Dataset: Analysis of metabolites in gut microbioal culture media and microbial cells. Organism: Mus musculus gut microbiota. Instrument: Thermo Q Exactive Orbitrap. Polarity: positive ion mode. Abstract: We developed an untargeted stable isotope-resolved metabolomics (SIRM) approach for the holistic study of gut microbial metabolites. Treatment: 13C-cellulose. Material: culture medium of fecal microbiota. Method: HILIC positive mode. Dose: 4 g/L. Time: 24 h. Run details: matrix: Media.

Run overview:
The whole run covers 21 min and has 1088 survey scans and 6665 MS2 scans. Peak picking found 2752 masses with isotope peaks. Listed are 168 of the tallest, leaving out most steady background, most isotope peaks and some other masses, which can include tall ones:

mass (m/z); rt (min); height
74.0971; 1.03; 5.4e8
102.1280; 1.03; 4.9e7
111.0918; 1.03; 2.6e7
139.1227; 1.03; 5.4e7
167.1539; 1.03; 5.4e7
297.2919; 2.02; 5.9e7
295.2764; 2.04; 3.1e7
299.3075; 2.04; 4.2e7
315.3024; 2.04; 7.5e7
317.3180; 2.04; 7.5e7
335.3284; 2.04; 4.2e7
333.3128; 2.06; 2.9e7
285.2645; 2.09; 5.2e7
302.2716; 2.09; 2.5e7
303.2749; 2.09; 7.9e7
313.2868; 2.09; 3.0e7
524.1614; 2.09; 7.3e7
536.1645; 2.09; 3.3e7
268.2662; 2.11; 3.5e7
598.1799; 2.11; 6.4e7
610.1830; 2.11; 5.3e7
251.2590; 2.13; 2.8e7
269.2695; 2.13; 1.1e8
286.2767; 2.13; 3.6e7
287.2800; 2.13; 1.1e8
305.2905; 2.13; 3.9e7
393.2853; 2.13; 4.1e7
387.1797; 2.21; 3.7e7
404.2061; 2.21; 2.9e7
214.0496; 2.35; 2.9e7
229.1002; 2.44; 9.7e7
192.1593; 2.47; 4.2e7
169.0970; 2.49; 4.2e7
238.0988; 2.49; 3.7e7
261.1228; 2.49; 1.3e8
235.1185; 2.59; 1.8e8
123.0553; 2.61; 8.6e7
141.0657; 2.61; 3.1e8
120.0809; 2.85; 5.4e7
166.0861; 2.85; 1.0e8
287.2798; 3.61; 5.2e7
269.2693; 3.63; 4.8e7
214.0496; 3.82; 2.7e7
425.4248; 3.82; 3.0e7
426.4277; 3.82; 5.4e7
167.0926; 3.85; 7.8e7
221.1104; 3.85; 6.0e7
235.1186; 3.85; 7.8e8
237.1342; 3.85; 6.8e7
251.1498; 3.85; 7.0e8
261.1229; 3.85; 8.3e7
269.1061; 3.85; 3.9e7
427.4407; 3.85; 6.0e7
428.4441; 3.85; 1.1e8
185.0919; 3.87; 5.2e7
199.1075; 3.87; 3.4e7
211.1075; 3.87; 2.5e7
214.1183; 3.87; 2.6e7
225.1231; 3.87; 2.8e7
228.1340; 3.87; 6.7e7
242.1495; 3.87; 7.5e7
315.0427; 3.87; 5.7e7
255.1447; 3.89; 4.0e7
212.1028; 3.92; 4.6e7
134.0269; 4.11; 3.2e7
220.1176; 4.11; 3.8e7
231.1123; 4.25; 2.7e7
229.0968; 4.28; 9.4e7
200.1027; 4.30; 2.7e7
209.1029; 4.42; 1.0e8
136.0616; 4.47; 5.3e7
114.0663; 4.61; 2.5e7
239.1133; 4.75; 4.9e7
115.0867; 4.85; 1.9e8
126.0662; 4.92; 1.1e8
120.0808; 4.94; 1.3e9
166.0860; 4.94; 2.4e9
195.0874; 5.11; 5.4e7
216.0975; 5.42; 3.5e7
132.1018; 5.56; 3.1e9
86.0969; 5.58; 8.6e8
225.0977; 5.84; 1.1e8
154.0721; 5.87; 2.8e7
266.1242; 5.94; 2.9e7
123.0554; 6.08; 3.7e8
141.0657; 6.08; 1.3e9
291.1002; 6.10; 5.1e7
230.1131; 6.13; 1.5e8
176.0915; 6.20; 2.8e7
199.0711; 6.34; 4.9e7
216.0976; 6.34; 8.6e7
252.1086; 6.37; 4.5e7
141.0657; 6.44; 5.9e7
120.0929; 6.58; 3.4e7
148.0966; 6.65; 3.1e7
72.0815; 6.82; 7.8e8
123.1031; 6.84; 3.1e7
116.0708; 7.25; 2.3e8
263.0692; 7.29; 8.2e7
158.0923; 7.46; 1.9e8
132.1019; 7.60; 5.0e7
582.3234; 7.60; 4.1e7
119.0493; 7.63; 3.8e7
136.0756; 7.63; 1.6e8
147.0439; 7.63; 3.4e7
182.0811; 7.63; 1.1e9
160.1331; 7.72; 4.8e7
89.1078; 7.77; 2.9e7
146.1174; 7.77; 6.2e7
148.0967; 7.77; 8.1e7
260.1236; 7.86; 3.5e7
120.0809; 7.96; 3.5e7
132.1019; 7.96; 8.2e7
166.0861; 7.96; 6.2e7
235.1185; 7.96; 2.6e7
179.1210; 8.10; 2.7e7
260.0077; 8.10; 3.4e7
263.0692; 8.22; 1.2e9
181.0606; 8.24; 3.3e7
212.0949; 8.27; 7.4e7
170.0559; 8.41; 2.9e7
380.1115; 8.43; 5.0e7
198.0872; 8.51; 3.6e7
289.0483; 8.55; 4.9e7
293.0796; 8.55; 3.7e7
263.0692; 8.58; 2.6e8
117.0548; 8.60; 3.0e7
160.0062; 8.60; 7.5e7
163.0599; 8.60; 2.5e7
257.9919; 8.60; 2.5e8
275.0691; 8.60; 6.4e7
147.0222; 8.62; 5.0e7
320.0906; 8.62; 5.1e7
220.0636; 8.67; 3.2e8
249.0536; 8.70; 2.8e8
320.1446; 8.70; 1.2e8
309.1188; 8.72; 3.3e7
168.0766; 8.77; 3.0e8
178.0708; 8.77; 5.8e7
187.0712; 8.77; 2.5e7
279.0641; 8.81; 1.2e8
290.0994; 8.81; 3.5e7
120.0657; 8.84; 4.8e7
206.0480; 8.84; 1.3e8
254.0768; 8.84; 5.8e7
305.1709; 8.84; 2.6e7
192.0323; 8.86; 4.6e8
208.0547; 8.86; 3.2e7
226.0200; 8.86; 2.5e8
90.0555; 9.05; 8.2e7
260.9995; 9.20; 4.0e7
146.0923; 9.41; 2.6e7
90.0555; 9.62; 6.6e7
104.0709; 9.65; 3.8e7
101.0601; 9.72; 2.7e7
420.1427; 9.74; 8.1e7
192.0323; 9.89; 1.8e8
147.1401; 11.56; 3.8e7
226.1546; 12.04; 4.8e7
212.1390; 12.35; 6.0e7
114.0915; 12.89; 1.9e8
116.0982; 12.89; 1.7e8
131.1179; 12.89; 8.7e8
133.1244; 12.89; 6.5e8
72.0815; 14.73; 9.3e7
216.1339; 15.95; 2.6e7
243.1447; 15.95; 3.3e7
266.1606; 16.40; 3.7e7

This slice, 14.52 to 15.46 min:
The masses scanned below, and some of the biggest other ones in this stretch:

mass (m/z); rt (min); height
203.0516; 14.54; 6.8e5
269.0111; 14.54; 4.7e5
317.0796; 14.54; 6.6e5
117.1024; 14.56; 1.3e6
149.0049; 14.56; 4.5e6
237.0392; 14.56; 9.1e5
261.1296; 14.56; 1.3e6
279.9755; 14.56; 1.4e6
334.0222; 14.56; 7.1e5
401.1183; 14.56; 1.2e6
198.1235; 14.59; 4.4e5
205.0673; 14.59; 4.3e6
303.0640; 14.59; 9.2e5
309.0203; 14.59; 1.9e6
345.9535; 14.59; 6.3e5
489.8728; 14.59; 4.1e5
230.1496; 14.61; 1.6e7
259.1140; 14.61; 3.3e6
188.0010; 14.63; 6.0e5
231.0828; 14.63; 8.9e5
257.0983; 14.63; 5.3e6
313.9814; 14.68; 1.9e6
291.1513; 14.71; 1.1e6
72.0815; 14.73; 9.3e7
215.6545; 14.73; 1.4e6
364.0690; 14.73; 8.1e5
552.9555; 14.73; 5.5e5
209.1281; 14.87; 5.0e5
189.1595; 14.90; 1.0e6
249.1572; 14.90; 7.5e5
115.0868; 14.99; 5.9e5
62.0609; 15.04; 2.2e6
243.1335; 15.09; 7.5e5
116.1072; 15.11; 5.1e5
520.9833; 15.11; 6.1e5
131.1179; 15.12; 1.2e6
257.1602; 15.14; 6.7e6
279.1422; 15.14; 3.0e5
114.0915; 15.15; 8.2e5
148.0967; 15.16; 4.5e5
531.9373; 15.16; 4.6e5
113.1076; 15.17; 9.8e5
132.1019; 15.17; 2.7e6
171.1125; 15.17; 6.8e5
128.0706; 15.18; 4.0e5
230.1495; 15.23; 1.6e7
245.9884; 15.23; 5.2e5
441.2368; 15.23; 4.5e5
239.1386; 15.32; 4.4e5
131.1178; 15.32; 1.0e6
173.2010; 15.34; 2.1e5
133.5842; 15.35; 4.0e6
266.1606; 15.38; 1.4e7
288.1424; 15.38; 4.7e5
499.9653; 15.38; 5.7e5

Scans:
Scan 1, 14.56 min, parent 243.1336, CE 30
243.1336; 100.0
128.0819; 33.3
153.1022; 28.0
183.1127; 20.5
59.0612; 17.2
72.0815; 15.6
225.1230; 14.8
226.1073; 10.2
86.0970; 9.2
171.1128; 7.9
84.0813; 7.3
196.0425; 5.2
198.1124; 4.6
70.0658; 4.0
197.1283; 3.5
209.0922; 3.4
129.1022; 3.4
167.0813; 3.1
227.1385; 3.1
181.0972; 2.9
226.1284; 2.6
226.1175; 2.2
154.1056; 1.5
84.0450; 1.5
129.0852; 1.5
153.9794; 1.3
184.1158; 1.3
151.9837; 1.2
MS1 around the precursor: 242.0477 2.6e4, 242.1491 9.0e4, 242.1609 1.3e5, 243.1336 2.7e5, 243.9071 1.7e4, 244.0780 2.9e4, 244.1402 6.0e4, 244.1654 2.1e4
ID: Best ion formula, uncertain: C11H19N2O4+. Confidence 0.79.
Assigned peaks:
- 243.1336 C11H19N2O4+ precursor
- 226.1073 C11H16NO4+ (NH3 lost)
- 225.1230 C11H17N2O3+ (H2O lost)
- 209.0922 C10H13N2O3+
- 198.1124 C10H16NO3+ (CH3NO lost)
- 197.1283 C10H17N2O2+ (CH2O2 lost)
- 183.1127 C9H15N2O2+ (C2H4O2 lost)
- 181.0972 C9H13N2O2+ (C2H6O2 lost)
- 171.1128 C8H15N2O2+ (C3H4O2 lost)
- 167.0813 C8H11N2O2+ (C3H8O2 lost)
- 153.1022 C8H13N2O+ (C3H6O3 lost)
- 129.1022 C6H13N2O+ (C5H6O3 lost)
- 86.0970 C5H12N+ (C6H7NO4 lost)
- 84.0813 C5H10N+ (C6H9NO4 lost)
- 84.0450 C4H6NO+ (C7H13NO3 lost)
- 72.0815 C4H10N+ (C7H9NO4 lost)
- 70.0658 C4H8N+ (C7H11NO4 lost)
- 59.0612 C2H7N2+ (C9H12O4 lost)

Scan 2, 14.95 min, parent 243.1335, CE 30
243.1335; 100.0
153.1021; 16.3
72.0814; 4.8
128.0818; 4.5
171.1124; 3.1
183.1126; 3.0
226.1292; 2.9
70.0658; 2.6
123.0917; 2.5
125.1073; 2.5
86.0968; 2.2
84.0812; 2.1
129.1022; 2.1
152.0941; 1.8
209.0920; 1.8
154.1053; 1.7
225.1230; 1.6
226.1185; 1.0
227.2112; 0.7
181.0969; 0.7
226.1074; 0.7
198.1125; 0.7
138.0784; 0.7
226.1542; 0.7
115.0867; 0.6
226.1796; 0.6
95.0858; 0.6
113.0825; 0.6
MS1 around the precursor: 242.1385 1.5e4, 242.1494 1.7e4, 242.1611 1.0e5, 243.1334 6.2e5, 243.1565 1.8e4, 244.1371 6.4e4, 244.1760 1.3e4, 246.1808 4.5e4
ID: Best ion formula, uncertain: C11H19N2O4+. Confidence 0.79.
Assigned peaks:
- 243.1335 C11H19N2O4+ precursor
- 226.1074 C11H16NO4+ (NH3 lost)
- 225.1230 C11H17N2O3+ (H2O lost)
- 209.0920 C10H13N2O3+
- 198.1125 C10H16NO3+ (CH3NO lost)
- 183.1126 C9H15N2O2+ (C2H4O2 lost)
- 181.0969 C9H13N2O2+ (C2H6O2 lost)
- 171.1124 C8H15N2O2+ (C3H4O2 lost)
- 153.1021 C8H13N2O+ (C3H6O3 lost)
- 152.0941 C8H12N2O+•
- 129.1022 C6H13N2O+ (C5H6O3 lost)
- 125.1073 C7H13N2+ (C4H6O4 lost)
- 123.0917 C7H11N2+ (C4H8O4 lost)
- 86.0968 C5H12N+ (C6H7NO4 lost)
- 84.0812 C5H10N+ (C6H9NO4 lost)
- 72.0814 C4H10N+ (C7H9NO4 lost)
- 70.0658 C4H8N+ (C7H11NO4 lost)

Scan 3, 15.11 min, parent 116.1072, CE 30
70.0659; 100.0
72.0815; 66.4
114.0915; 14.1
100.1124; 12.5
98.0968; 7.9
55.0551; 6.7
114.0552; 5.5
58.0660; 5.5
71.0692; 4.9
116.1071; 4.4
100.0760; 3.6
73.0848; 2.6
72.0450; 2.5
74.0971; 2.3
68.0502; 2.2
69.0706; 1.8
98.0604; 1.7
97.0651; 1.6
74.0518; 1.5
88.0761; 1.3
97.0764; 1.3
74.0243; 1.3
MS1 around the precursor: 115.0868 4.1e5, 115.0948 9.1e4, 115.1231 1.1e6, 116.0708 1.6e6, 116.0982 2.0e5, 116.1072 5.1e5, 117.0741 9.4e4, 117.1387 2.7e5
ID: The ion is C6H14NO+. Confidence 0.99.
Assigned peaks:
- 116.1071 C6H14NO+ precursor
- 98.0968 C6H12N+ (H2O lost)
- 72.0815 C4H10N+ (C2H4O lost)
- 70.0659 C4H8N+ (C2H6O lost)
- 58.0660 C3H8N+ (C3H6O lost)
- 55.0551 C4H7+ (C2H7NO lost)

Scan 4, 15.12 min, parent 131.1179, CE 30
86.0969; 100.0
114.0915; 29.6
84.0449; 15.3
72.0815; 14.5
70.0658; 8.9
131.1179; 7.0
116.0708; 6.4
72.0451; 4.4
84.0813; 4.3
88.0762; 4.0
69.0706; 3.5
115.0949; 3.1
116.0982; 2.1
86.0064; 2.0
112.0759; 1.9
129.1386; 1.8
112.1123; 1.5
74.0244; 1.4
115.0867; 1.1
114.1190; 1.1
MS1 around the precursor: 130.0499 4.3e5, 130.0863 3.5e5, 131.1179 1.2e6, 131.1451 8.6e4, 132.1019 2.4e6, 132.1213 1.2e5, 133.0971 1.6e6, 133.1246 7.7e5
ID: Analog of C3 1 N-Acyl Cadaverine (C=CC(=O)NCCCCCN); mass difference -26.0157, -C2H2. That gives C6H14N2O ([M+H]+). The link is tentative.
Assigned peaks:
- 131.1179 C6H15N2O+ precursor
- 114.0915 C6H12NO+ (NH3 lost)
- 86.0969 C5H12N+ (CH3NO lost)
- 84.0813 C5H10N+ (CH5NO lost)
- 72.0815 C4H10N+ (C2H5NO lost)
- 72.0451 C3H6NO+ (C3H9N lost)
- 69.0706 C5H9+ (CH6N2O lost)

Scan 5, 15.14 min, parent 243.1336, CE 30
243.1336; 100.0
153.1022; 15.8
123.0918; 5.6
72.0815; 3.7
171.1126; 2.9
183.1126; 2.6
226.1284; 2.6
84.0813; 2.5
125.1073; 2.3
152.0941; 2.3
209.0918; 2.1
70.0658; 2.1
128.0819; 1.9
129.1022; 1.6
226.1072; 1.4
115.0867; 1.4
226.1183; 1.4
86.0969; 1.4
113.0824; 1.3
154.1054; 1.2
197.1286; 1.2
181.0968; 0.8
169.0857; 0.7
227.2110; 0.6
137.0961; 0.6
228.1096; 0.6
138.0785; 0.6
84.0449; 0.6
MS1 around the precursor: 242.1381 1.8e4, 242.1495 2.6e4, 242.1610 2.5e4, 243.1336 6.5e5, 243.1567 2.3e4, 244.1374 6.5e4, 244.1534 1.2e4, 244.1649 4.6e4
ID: The ion is C11H19N2O4+. Confidence 0.93.
Assigned peaks:
- 243.1336 C11H19N2O4+ precursor
- 226.1072 C11H16NO4+ (NH3 lost)
- 209.0918 C10H13N2O3+
- 197.1286 C10H17N2O2+ (CH2O2 lost)
- 183.1126 C9H15N2O2+ (C2H4O2 lost)
- 181.0968 C9H13N2O2+ (C2H6O2 lost)
- 171.1126 C8H15N2O2+ (C3H4O2 lost)
- 169.0857 C9H13O3+ (C2H6N2O lost)
- 153.1022 C8H13N2O+ (C3H6O3 lost)
- 152.0941 C8H12N2O+•
- 129.1022 C6H13N2O+ (C5H6O3 lost)
- 125.1073 C7H13N2+ (C4H6O4 lost)
- 123.0918 C7H11N2+ (C4H8O4 lost)
- 115.0867 C5H11N2O+ (C6H8O3 lost)
- 86.0969 C5H12N+ (C6H7NO4 lost)
- 84.0813 C5H10N+ (C6H9NO4 lost)
- 72.0815 C4H10N+ (C7H9NO4 lost)
- 70.0658 C4H8N+ (C7H11NO4 lost)

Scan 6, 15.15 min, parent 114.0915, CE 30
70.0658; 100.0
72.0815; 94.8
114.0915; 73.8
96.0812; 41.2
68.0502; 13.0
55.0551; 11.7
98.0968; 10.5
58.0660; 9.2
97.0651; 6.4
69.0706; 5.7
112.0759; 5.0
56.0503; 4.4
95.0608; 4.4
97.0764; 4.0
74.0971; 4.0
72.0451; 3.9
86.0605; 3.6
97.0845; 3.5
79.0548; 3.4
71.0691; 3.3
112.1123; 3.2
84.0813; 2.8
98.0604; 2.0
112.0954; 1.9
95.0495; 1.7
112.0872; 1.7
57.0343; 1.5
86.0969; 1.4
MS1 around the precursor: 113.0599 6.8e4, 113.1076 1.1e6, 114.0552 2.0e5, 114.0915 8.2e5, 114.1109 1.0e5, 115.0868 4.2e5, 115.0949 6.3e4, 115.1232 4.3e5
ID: The ion is C6H12NO+. Confidence 1.00.
Assigned peaks:
- 114.0915 C6H12NO+ precursor
- 97.0651 C6H9O+ (NH3 lost)
- 96.0812 C6H10N+ (H2O lost)
- 72.0815 C4H10N+ (C2H2O lost)
- 70.0658 C4H8N+ (C2H4O lost)
- 69.0706 C5H9+ (CH3NO lost)
- 68.0502 C4H6N+ (C2H6O lost)
- 58.0660 C3H8N+ (C3H4O lost)
- 56.0503 C3H6N+ (C3H6O lost)
- 55.0551 C4H7+ (C2H5NO lost)

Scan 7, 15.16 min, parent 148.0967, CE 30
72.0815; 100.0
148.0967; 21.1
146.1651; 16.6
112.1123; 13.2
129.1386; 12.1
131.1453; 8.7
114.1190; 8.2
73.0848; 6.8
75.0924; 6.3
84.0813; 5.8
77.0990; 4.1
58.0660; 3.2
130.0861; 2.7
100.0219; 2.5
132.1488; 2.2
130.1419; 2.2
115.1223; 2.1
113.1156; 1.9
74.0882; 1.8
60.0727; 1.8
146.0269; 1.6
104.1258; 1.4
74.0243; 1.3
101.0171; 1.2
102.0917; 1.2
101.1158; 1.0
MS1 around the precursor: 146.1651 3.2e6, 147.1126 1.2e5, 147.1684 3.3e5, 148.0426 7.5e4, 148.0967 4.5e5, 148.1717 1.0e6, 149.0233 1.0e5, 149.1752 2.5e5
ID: The ion is C6H14NO3+. Confidence 0.99.
Assigned peaks:
- 148.0967 C6H14NO3+ precursor
- 84.0813 C5H10N+ (CH2O2 + H2O lost)
- 72.0815 C4H10N+ (C2H4O3 lost)

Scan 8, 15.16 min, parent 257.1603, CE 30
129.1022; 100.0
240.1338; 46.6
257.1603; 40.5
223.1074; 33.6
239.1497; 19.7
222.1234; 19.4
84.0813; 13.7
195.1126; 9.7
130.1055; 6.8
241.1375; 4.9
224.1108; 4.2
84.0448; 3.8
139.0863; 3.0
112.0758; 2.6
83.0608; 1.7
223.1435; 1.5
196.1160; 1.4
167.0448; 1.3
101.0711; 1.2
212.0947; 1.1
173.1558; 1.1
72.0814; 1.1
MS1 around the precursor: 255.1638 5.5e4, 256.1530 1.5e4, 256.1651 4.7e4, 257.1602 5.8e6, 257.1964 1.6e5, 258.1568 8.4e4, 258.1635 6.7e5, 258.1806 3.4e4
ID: The ion is C11H21N4O3+. Confidence 0.99.
Possible structures (probability):
- NCCCCC1NC(=O)C(CCC(N)=O)NC1=O as [M+H]+ (in silico) 0.06
- NC(=O)CCC(N)C(=O)NC1CCCCNC1=O as [M+H]+ (in silico) 0.05
- Gln-Lys, NCCCCC(NC(=O)C(N)CCC(N)=O)C(=O)O as [M+H-H2O]+ 0.04
- none of these 0.85
Assigned peaks:
- 257.1603 C11H21N4O3+ precursor
- 240.1338 C11H18N3O3+ (NH3 lost)
- 239.1497 C11H19N4O2+ (H2O lost)
- 222.1234 C11H16N3O2+ (H2O + NH3 lost)
- 195.1126 C10H15N2O2+ (CH6N2O lost)
- 129.1022 C6H13N2O+ (C5H8N2O2 lost)
- 84.0813 C5H10N+ (C6H11N3O3 lost)

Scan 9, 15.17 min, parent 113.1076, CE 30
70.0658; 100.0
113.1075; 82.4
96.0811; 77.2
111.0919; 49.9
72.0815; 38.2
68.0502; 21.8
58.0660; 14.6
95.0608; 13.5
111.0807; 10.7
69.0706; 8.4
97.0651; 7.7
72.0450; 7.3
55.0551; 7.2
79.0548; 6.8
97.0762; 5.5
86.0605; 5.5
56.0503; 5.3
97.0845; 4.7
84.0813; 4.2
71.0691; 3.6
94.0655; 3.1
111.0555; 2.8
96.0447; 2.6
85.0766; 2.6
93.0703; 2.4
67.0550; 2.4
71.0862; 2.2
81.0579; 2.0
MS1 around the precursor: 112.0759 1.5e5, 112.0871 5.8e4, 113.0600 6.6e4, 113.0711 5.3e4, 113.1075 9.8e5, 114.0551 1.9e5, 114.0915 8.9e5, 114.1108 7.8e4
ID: The ion is C6H13N2+. Confidence 0.98.
Assigned peaks:
- 113.1075 C6H13N2+ precursor
- 97.0762 C5H9N2+ (CH4 lost)
- 96.0811 C6H10N+ (NH3 lost)
- 84.0813 C5H10N+ (CH3N lost)
- 72.0815 C4H10N+ (C2H3N lost)
- 70.0658 C4H8N+ (C2H5N lost)
- 69.0706 C5H9+ (CH4N2 lost)
- 68.0502 C4H6N+ (C2H7N lost)
- 58.0660 C3H8N+ (C3H5N lost)
- 56.0503 C3H6N+ (C3H7N lost)
- 55.0551 C4H7+ (C2H6N2 lost)

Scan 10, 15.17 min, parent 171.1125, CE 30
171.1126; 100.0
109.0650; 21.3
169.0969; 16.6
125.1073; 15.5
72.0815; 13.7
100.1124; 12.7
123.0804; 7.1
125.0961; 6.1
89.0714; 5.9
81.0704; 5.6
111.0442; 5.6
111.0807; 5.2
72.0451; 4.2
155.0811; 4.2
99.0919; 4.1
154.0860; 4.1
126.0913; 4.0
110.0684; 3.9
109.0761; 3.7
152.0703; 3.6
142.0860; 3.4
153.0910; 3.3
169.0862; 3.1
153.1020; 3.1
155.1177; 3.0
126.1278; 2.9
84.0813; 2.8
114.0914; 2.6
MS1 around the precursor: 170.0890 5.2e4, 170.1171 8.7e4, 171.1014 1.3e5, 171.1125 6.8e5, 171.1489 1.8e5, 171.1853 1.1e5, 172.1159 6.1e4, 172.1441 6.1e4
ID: The ion is C8H15N2O2+. Confidence 0.99.
Assigned peaks:
- 171.1126 C8H15N2O2+ precursor
- 155.0811 C7H11N2O2+ (CH4 lost)
- 154.0860 C8H12NO2+ (NH3 lost)
- 153.1020 C8H13N2O+ (H2O lost)
- 142.0860 C7H12NO2+ (CH3N lost)
- 126.0913 C7H12NO+ (CH3NO lost)
- 125.1073 C7H13N2+ (CH2O2 lost)
- 114.0914 C6H12NO+ (C2H3NO lost)
- 111.0807 C7H11O+ (CH4N2O lost)
- 111.0442 C6H7O2+ (C2H8N2 lost)
- 109.0761 C6H9N2+ (C2H6O2 lost)
- 109.0650 C7H9O+ (CH6N2O lost)
- 100.1124 C6H14N+ (C2HNO2 lost)
- 99.0919 C5H11N2+ (C3H4O2 lost)
- 89.0714 C3H9N2O+ (C5H6O lost)
- 84.0813 C5H10N+ (C3H5NO2 lost)
- 81.0704 C6H9+ (C2H6N2O2 lost)
- 72.0815 C4H10N+ (C4H5NO2 lost)
- 72.0451 C3H6NO+ (C5H9NO lost)

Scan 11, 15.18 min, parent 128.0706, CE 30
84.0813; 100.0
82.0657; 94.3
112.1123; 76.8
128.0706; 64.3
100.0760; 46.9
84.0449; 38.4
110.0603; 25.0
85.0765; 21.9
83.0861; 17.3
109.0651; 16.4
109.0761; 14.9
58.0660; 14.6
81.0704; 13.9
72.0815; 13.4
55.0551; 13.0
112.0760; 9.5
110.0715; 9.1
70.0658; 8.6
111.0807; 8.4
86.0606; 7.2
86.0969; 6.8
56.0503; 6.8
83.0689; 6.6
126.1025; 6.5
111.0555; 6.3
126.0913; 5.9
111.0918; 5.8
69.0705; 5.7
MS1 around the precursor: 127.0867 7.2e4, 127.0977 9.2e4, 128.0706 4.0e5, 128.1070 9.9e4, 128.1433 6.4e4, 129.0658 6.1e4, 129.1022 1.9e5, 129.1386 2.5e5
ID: The ion is C6H10NO2+. Confidence 0.97.
Assigned peaks:
- 128.0706 C6H10NO2+ precursor
- 110.0603 C6H8NO+ (H2O lost)
- 100.0760 C5H10NO+ (CO lost)
- 86.0606 C4H8NO+ (C2H2O lost)
- 84.0813 C5H10N+ (CO2 lost)
- 84.0449 C4H6NO+ (C2H4O lost)
- 82.0657 C5H8N+ (CH2O2 lost)
- 72.0815 C4H10N+ (C2O2 lost)
- 70.0658 C4H8N+ (C2H2O2 lost)
- 69.0705 C5H9+ (CHNO2 lost)
- 58.0660 C3H8N+ (C3H2O2 lost)
- 56.0503 C3H6N+ (C3H4O2 lost)
- 55.0551 C4H7+ (C2H3NO2 lost)

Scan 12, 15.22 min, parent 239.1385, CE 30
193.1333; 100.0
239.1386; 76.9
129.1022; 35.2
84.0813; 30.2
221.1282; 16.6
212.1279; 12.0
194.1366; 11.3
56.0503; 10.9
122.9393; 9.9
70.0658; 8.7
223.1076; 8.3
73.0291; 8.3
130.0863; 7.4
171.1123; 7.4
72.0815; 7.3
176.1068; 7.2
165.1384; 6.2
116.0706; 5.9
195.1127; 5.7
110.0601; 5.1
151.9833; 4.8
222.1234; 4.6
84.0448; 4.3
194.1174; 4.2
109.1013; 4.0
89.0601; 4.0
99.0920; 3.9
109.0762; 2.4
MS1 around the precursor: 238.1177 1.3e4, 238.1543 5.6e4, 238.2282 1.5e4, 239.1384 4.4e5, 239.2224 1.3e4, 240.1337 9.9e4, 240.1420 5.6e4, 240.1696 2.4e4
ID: The ion is C12H19N2O3+. Confidence 0.99. Likely class: Carboxylic acids and derivatives.
Assigned peaks:
- 239.1386 C12H19N2O3+ precursor
- 223.1076 C11H15N2O3+ (CH4 lost)
- 221.1282 C12H17N2O2+ (H2O lost)
- 212.1279 C11H18NO3+ (HCN lost)
- 195.1127 C10H15N2O2+ (C2H4O lost)
- 194.1174 C11H16NO2+ (CH3NO lost)
- 193.1333 C11H17N2O+ (CH2O2 lost)
- 176.1068 C11H14NO+ (CH5NO2 lost)
- 171.1123 C8H15N2O2+ (C4H4O lost)
- 165.1384 C10H17N2+ (C2H2O3 lost)
- 130.0863 C6H12NO2+ (C6H7NO lost)
- 129.1022 C6H13N2O+ (C6H6O2 lost)
- 116.0706 C5H10NO2+ (C7H9NO lost)
- 110.0601 C6H8NO+ (C6H11NO2 lost)
- 109.1013 C8H13+ (C4H6N2O3 lost)
- 84.0813 C5H10N+ (C7H9NO3 lost)
- 84.0448 C4H6NO+ (C8H13NO2 lost)
- 73.0291 C3H5O2+ (C9H14N2O lost)
- 72.0815 C4H10N+ (C8H9NO3 lost)
- 70.0658 C4H8N+ (C8H11NO3 lost)
- 56.0503 C3H6N+ (C9H13NO3 lost)

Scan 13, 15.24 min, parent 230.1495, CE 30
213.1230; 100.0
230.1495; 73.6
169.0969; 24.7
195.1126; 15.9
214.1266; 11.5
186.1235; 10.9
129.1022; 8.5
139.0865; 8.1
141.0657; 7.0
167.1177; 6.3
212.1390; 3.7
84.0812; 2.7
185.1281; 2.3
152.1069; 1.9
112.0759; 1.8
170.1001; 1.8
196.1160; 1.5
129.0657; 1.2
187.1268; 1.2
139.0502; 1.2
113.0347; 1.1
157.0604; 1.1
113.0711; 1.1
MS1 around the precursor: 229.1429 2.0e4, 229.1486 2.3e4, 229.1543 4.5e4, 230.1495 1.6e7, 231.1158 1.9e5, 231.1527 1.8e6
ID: Likely formula C10H19N3O3 ([M+H]+, ion C10H20N3O3+). Confidence 0.89.
Possible structures for C10H19N3O3 [M+H]+ (probability):
- CC(O)C1NC(=O)C(CCCCN)NC1=O (in silico) 0.15
- none of these 0.85
Assigned peaks:
- 230.1495 C10H20N3O3+ precursor
- 213.1230 C10H17N2O3+ (NH3 lost)
- 195.1126 C10H15N2O2+ (H2O + NH3 lost)
- 186.1235 C8H16N3O2+ (C2H4O lost)
- 169.0969 C8H13N2O2+ (C2H7NO lost)
- 167.1177 C9H15N2O+ (CH5NO2 lost)
- 141.0657 C6H9N2O2+ (C4H11NO lost)
- 139.0865 C7H11N2O+ (C3H9NO2 lost)
- 129.1022 C6H13N2O+ (C4H7NO2 lost)

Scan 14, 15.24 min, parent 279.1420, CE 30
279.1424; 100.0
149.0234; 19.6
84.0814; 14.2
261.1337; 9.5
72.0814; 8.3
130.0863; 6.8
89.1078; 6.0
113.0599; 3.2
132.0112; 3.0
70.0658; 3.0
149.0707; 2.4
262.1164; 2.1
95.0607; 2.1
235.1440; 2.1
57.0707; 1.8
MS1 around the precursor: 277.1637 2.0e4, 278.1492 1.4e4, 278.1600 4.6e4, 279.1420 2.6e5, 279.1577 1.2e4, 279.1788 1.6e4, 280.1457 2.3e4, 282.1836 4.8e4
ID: The ion is C11H20N4NaO3+. Confidence 0.95. Likely class: Carboxylic acids and derivatives. This ion alone may not settle the call.
Assigned peaks:
- 279.1424 C11H20N4NaO3+ precursor
- 262.1164 C11H17N3NaO3+ (NH3 lost)
- 149.0707 C8H9N2O+
- 149.0234 C8H5O3+
- 130.0863 C6H12NO2+ (C5H8N3NaO lost)
- 113.0599 C6H9O2+ (C5H11N4NaO lost)
- 95.0607 C5H7N2+ (C6H13N2NaO3 lost)
- 89.1078 C4H13N2+ (C7H7N2NaO3 lost)
- 84.0814 C5H10N+ (C6H10N3NaO3 lost)
- 72.0814 C4H10N+
- 70.0658 C4H8N+
- 57.0707 C4H9+

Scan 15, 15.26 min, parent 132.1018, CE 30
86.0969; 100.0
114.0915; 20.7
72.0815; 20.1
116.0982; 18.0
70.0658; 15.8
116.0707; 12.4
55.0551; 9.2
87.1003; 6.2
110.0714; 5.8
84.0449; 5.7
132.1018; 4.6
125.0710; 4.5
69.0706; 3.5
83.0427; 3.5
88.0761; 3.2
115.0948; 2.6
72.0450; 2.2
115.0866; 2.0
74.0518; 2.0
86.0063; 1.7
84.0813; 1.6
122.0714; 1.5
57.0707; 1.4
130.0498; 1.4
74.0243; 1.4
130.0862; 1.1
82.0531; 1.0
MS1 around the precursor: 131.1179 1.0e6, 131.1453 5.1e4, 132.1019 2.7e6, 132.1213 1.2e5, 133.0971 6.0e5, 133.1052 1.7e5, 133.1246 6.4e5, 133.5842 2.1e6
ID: Likely formula C6H13NO2 ([M+H]+, ion C6H14NO2+). Confidence 0.98.
Possible structures for C6H13NO2 [M+H]+ (probability):
- Leucine, CC(C)CC(N)C(=O)O 0.29
- Isoleucine, CCC(C)C(N)C(=O)O 0.10
- none of these 0.61
Assigned peaks:
- 132.1018 C6H14NO2+ precursor
- 116.0707 C5H10NO2+ (CH4 lost)
- 114.0915 C6H12NO+ (H2O lost)
- 86.0969 C5H12N+ (CH2O2 lost)
- 84.0449 C4H6NO+
- 72.0815 C4H10N+ (C2H4O2 lost)
- 70.0658 C4H8N+ (C2H6O2 lost)
- 55.0551 C4H7+ (C2H7NO2 lost)

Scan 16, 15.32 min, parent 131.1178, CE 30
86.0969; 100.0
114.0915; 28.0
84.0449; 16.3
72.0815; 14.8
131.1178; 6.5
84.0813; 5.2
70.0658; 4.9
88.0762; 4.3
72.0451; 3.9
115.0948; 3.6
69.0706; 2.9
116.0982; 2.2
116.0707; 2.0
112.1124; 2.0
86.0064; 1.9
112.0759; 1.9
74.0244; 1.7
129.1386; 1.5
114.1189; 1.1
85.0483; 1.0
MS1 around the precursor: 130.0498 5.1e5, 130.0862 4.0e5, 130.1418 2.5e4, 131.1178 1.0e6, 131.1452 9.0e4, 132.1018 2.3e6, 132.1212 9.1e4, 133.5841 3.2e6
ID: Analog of C3 1 N-Acyl Cadaverine (C=CC(=O)NCCCCCN); mass difference -26.0157, -C2H2. So [M+H]+ of C6H14N2O. Likely change: C2H2 fewer. The link is tentative.
Assigned peaks:
- 131.1178 C6H15N2O+ precursor
- 114.0915 C6H12NO+ (NH3 lost)
- 86.0969 C5H12N+ (CH3NO lost)
- 84.0813 C5H10N+ (CH5NO lost)
- 72.0815 C4H10N+ (C2H5NO lost)
- 72.0451 C3H6NO+ (C3H9N lost)
- 69.0706 C5H9+ (CH6N2O lost)

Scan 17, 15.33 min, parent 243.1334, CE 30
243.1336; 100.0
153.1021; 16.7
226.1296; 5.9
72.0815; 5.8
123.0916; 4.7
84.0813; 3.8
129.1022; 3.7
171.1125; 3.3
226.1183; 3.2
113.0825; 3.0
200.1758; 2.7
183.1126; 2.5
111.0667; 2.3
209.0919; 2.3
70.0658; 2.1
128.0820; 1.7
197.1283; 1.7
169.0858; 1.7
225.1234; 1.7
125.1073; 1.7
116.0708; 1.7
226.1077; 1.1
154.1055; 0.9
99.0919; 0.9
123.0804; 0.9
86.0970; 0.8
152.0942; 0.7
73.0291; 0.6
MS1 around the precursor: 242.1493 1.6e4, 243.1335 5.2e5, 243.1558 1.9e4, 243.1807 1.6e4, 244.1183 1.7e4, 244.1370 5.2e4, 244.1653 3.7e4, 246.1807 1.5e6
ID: The ion is C11H19N2O4+. Confidence 0.93.
Assigned peaks:
- 243.1336 C11H19N2O4+ precursor
- 226.1077 C11H16NO4+ (NH3 lost)
- 225.1234 C11H17N2O3+ (H2O lost)
- 209.0919 C10H13N2O3+
- 197.1283 C10H17N2O2+ (CH2O2 lost)
- 183.1126 C9H15N2O2+ (C2H4O2 lost)
- 171.1125 C8H15N2O2+ (C3H4O2 lost)
- 169.0858 C9H13O3+ (C2H6N2O lost)
- 153.1021 C8H13N2O+ (C3H6O3 lost)
- 129.1022 C6H13N2O+ (C5H6O3 lost)
- 125.1073 C7H13N2+ (C4H6O4 lost)
- 123.0916 C7H11N2+ (C4H8O4 lost)
- 123.0804 C8H11O+ (C3H8N2O3 lost)
- 116.0708 C5H10NO2+ (C6H9NO2 lost)
- 99.0919 C5H11N2+ (C6H8O4 lost)
- 86.0970 C5H12N+ (C6H7NO4 lost)
- 84.0813 C5H10N+ (C6H9NO4 lost)
- 72.0815 C4H10N+ (C7H9NO4 lost)
- 70.0658 C4H8N+ (C7H11NO4 lost)

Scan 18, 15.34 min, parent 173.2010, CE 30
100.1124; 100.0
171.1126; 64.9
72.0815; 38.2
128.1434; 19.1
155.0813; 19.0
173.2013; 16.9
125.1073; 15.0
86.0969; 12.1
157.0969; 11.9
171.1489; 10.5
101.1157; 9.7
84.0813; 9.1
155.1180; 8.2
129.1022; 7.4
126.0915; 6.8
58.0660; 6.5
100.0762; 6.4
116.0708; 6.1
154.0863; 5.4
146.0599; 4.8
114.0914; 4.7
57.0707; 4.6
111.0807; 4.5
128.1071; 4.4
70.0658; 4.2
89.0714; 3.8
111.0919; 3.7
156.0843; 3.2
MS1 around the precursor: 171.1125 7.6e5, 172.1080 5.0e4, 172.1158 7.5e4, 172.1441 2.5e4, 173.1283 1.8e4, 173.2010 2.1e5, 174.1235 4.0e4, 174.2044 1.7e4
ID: Likely formula C10H24N2 ([M+H]+, ion C10H25N2+). Confidence 0.81.
Assigned peaks:
- 173.2013 C10H25N2+ precursor
- 128.1434 C8H18N+ (C2H7N lost)
- 100.1124 C6H14N+ (C4H11N lost)
- 86.0969 C5H12N+ (C5H13N lost)
- 84.0813 C5H10N+
- 72.0815 C4H10N+ (C6H15N lost)
- 70.0658 C4H8N+
- 58.0660 C3H8N+ (C7H17N lost)
- 57.0707 C4H9+ (C6H16N2 lost)

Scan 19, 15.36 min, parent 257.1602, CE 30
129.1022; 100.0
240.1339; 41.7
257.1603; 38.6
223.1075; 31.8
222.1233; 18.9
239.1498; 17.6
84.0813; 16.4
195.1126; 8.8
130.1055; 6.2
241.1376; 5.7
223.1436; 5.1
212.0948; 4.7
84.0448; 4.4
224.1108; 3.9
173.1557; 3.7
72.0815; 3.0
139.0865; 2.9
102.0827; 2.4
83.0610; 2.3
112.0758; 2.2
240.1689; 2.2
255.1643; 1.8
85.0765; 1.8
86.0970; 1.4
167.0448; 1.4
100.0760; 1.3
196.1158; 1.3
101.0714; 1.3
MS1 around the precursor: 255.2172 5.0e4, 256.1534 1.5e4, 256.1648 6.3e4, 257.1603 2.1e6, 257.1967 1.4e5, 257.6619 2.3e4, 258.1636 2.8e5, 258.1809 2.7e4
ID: The ion is C11H21N4O3+. Confidence 0.99. Likely class: Carboxylic acids and derivatives.
Possible structures (probability):
- NCCCCC1NC(=O)C(CCC(N)=O)NC1=O as [M+H]+ (in silico) 0.06
- NC(=O)CCC(N)C(=O)NC1CCCCNC1=O as [M+H]+ (in silico) 0.05
- Gln-Lys, NCCCCC(NC(=O)C(N)CCC(N)=O)C(=O)O as [M+H-H2O]+ 0.04
- none of these 0.85
Assigned peaks:
- 257.1603 C11H21N4O3+ precursor
- 240.1339 C11H18N3O3+ (NH3 lost)
- 239.1498 C11H19N4O2+ (H2O lost)
- 222.1233 C11H16N3O2+ (H2O + NH3 lost)
- 195.1126 C10H15N2O2+ (CH6N2O lost)
- 129.1022 C6H13N2O+ (C5H8N2O2 lost)
- 84.0813 C5H10N+ (C6H11N3O3 lost)
- 84.0448 C4H6NO+ (C7H15N3O2 lost)

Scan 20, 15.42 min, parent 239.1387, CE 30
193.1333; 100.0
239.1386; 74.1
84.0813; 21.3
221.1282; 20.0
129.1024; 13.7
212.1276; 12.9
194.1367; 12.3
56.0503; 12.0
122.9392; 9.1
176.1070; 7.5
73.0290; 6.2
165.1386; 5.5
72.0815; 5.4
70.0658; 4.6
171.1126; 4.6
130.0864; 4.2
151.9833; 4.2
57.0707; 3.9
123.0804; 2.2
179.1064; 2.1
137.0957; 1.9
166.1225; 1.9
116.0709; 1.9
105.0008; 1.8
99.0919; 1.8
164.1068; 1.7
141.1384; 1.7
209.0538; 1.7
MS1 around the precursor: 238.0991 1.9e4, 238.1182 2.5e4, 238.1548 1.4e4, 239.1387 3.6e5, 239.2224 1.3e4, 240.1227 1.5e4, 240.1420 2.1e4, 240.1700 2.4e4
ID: The ion is C12H19N2O3+. Confidence 0.98.
Assigned peaks:
- 239.1386 C12H19N2O3+ precursor
- 221.1282 C12H17N2O2+ (H2O lost)
- 212.1276 C11H18NO3+ (HCN lost)
- 193.1333 C11H17N2O+ (CH2O2 lost)
- 176.1070 C11H14NO+ (CH5NO2 lost)
- 171.1126 C8H15N2O2+ (C4H4O lost)
- 165.1386 C10H17N2+ (C2H2O3 lost)
- 130.0864 C6H12NO2+ (C6H7NO lost)
- 129.1024 C6H13N2O+ (C6H6O2 lost)
- 84.0813 C5H10N+ (C7H9NO3 lost)
- 73.0290 C3H5O2+ (C9H14N2O lost)
- 72.0815 C4H10N+ (C8H9NO3 lost)
- 70.0658 C4H8N+ (C8H11NO3 lost)
- 56.0503 C3H6N+ (C9H13NO3 lost)

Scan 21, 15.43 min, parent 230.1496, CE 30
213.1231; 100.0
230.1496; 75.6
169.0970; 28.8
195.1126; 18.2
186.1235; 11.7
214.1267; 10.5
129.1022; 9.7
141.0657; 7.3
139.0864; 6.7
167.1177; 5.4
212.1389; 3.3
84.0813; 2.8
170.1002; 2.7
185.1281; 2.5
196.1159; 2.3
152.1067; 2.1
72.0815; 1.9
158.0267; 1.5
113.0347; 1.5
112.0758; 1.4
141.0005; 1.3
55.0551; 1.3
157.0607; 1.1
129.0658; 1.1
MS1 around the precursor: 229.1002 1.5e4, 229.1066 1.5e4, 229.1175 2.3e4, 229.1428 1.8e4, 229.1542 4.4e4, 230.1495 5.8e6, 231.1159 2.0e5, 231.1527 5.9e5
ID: Likely formula C10H19N3O3 ([M+H]+, ion C10H20N3O3+). Confidence 0.89.
Possible structures for C10H19N3O3 [M+H]+ (probability):
- CC(O)C1NC(=O)C(CCCCN)NC1=O (in silico) 0.15
- none of these 0.85
Assigned peaks:
- 230.1496 C10H20N3O3+ precursor
- 213.1231 C10H17N2O3+ (NH3 lost)
- 195.1126 C10H15N2O2+ (H2O + NH3 lost)
- 186.1235 C8H16N3O2+ (C2H4O lost)
- 169.0970 C8H13N2O2+ (C2H7NO lost)
- 167.1177 C9H15N2O+ (CH5NO2 lost)
- 141.0657 C6H9N2O2+ (C4H11NO lost)
- 139.0864 C7H11N2O+ (C3H9NO2 lost)
- 129.1022 C6H13N2O+ (C4H7NO2 lost)

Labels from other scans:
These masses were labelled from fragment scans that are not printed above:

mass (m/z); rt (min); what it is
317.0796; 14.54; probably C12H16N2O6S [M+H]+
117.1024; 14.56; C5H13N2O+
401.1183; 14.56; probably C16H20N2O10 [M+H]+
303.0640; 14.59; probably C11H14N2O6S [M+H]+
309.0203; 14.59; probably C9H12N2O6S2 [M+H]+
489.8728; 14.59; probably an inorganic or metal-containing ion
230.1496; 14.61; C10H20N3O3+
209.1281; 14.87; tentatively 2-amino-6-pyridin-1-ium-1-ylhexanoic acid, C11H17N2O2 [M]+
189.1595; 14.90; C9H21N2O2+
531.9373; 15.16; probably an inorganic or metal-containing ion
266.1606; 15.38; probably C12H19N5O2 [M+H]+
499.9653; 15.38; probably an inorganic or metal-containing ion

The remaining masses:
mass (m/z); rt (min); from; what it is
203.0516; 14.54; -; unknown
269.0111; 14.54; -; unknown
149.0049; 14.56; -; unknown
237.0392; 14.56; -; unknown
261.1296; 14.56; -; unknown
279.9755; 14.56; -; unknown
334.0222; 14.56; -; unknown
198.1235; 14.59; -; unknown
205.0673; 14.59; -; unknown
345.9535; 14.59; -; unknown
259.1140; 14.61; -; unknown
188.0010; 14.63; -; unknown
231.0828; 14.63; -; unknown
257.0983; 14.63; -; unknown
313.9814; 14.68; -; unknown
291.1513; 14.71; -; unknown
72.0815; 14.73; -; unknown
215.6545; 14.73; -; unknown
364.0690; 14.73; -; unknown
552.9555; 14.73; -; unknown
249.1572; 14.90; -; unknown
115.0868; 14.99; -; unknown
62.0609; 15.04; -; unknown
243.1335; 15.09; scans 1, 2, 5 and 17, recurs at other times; tentatively C11H19N2O4+ (perhaps background, or a peak's tail)
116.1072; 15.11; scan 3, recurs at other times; C6H14NO+ (perhaps background, or a peak's tail)
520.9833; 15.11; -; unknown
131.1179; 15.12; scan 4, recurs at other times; probably C6H14N2O [M+H]+ (perhaps background, or a peak's tail)
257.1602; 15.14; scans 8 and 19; C11H21N4O3+
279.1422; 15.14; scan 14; probably C11H20N4NaO3+
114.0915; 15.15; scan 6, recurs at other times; C6H12NO+ (perhaps background, or a peak's tail)
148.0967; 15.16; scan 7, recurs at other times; C6H14NO3+ (perhaps background, or a peak's tail)
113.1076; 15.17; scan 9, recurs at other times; C6H13N2+ (perhaps background, or a peak's tail)
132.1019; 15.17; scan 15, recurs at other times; probably C6H13NO2 [M+H]+ (perhaps background, or a peak's tail)
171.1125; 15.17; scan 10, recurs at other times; C8H15N2O2+ (perhaps background, or a peak's tail)
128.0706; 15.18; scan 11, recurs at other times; C6H10NO2+ (perhaps background, or a peak's tail)
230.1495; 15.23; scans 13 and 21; probably C10H19N3O3 [M+H]+
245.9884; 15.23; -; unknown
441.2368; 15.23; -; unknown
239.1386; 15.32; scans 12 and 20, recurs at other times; C12H19N2O3+ (perhaps background, or a peak's tail)
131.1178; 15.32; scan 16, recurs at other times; probably C6H14N2O [M+H]+ (perhaps background, or a peak's tail)
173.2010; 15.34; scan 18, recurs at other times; probably C10H24N2 [M+H]+ (perhaps background, or a peak's tail)
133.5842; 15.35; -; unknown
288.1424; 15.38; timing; probably [M+Na]+ of the molecule that gives 266.1606 (C12H19N5O2)

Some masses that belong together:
- At 15.38 min, 2 masses probably come from one molecule, C12H19N5O2: 266.1606 [M+H]+ and 288.1424 [M+Na]+.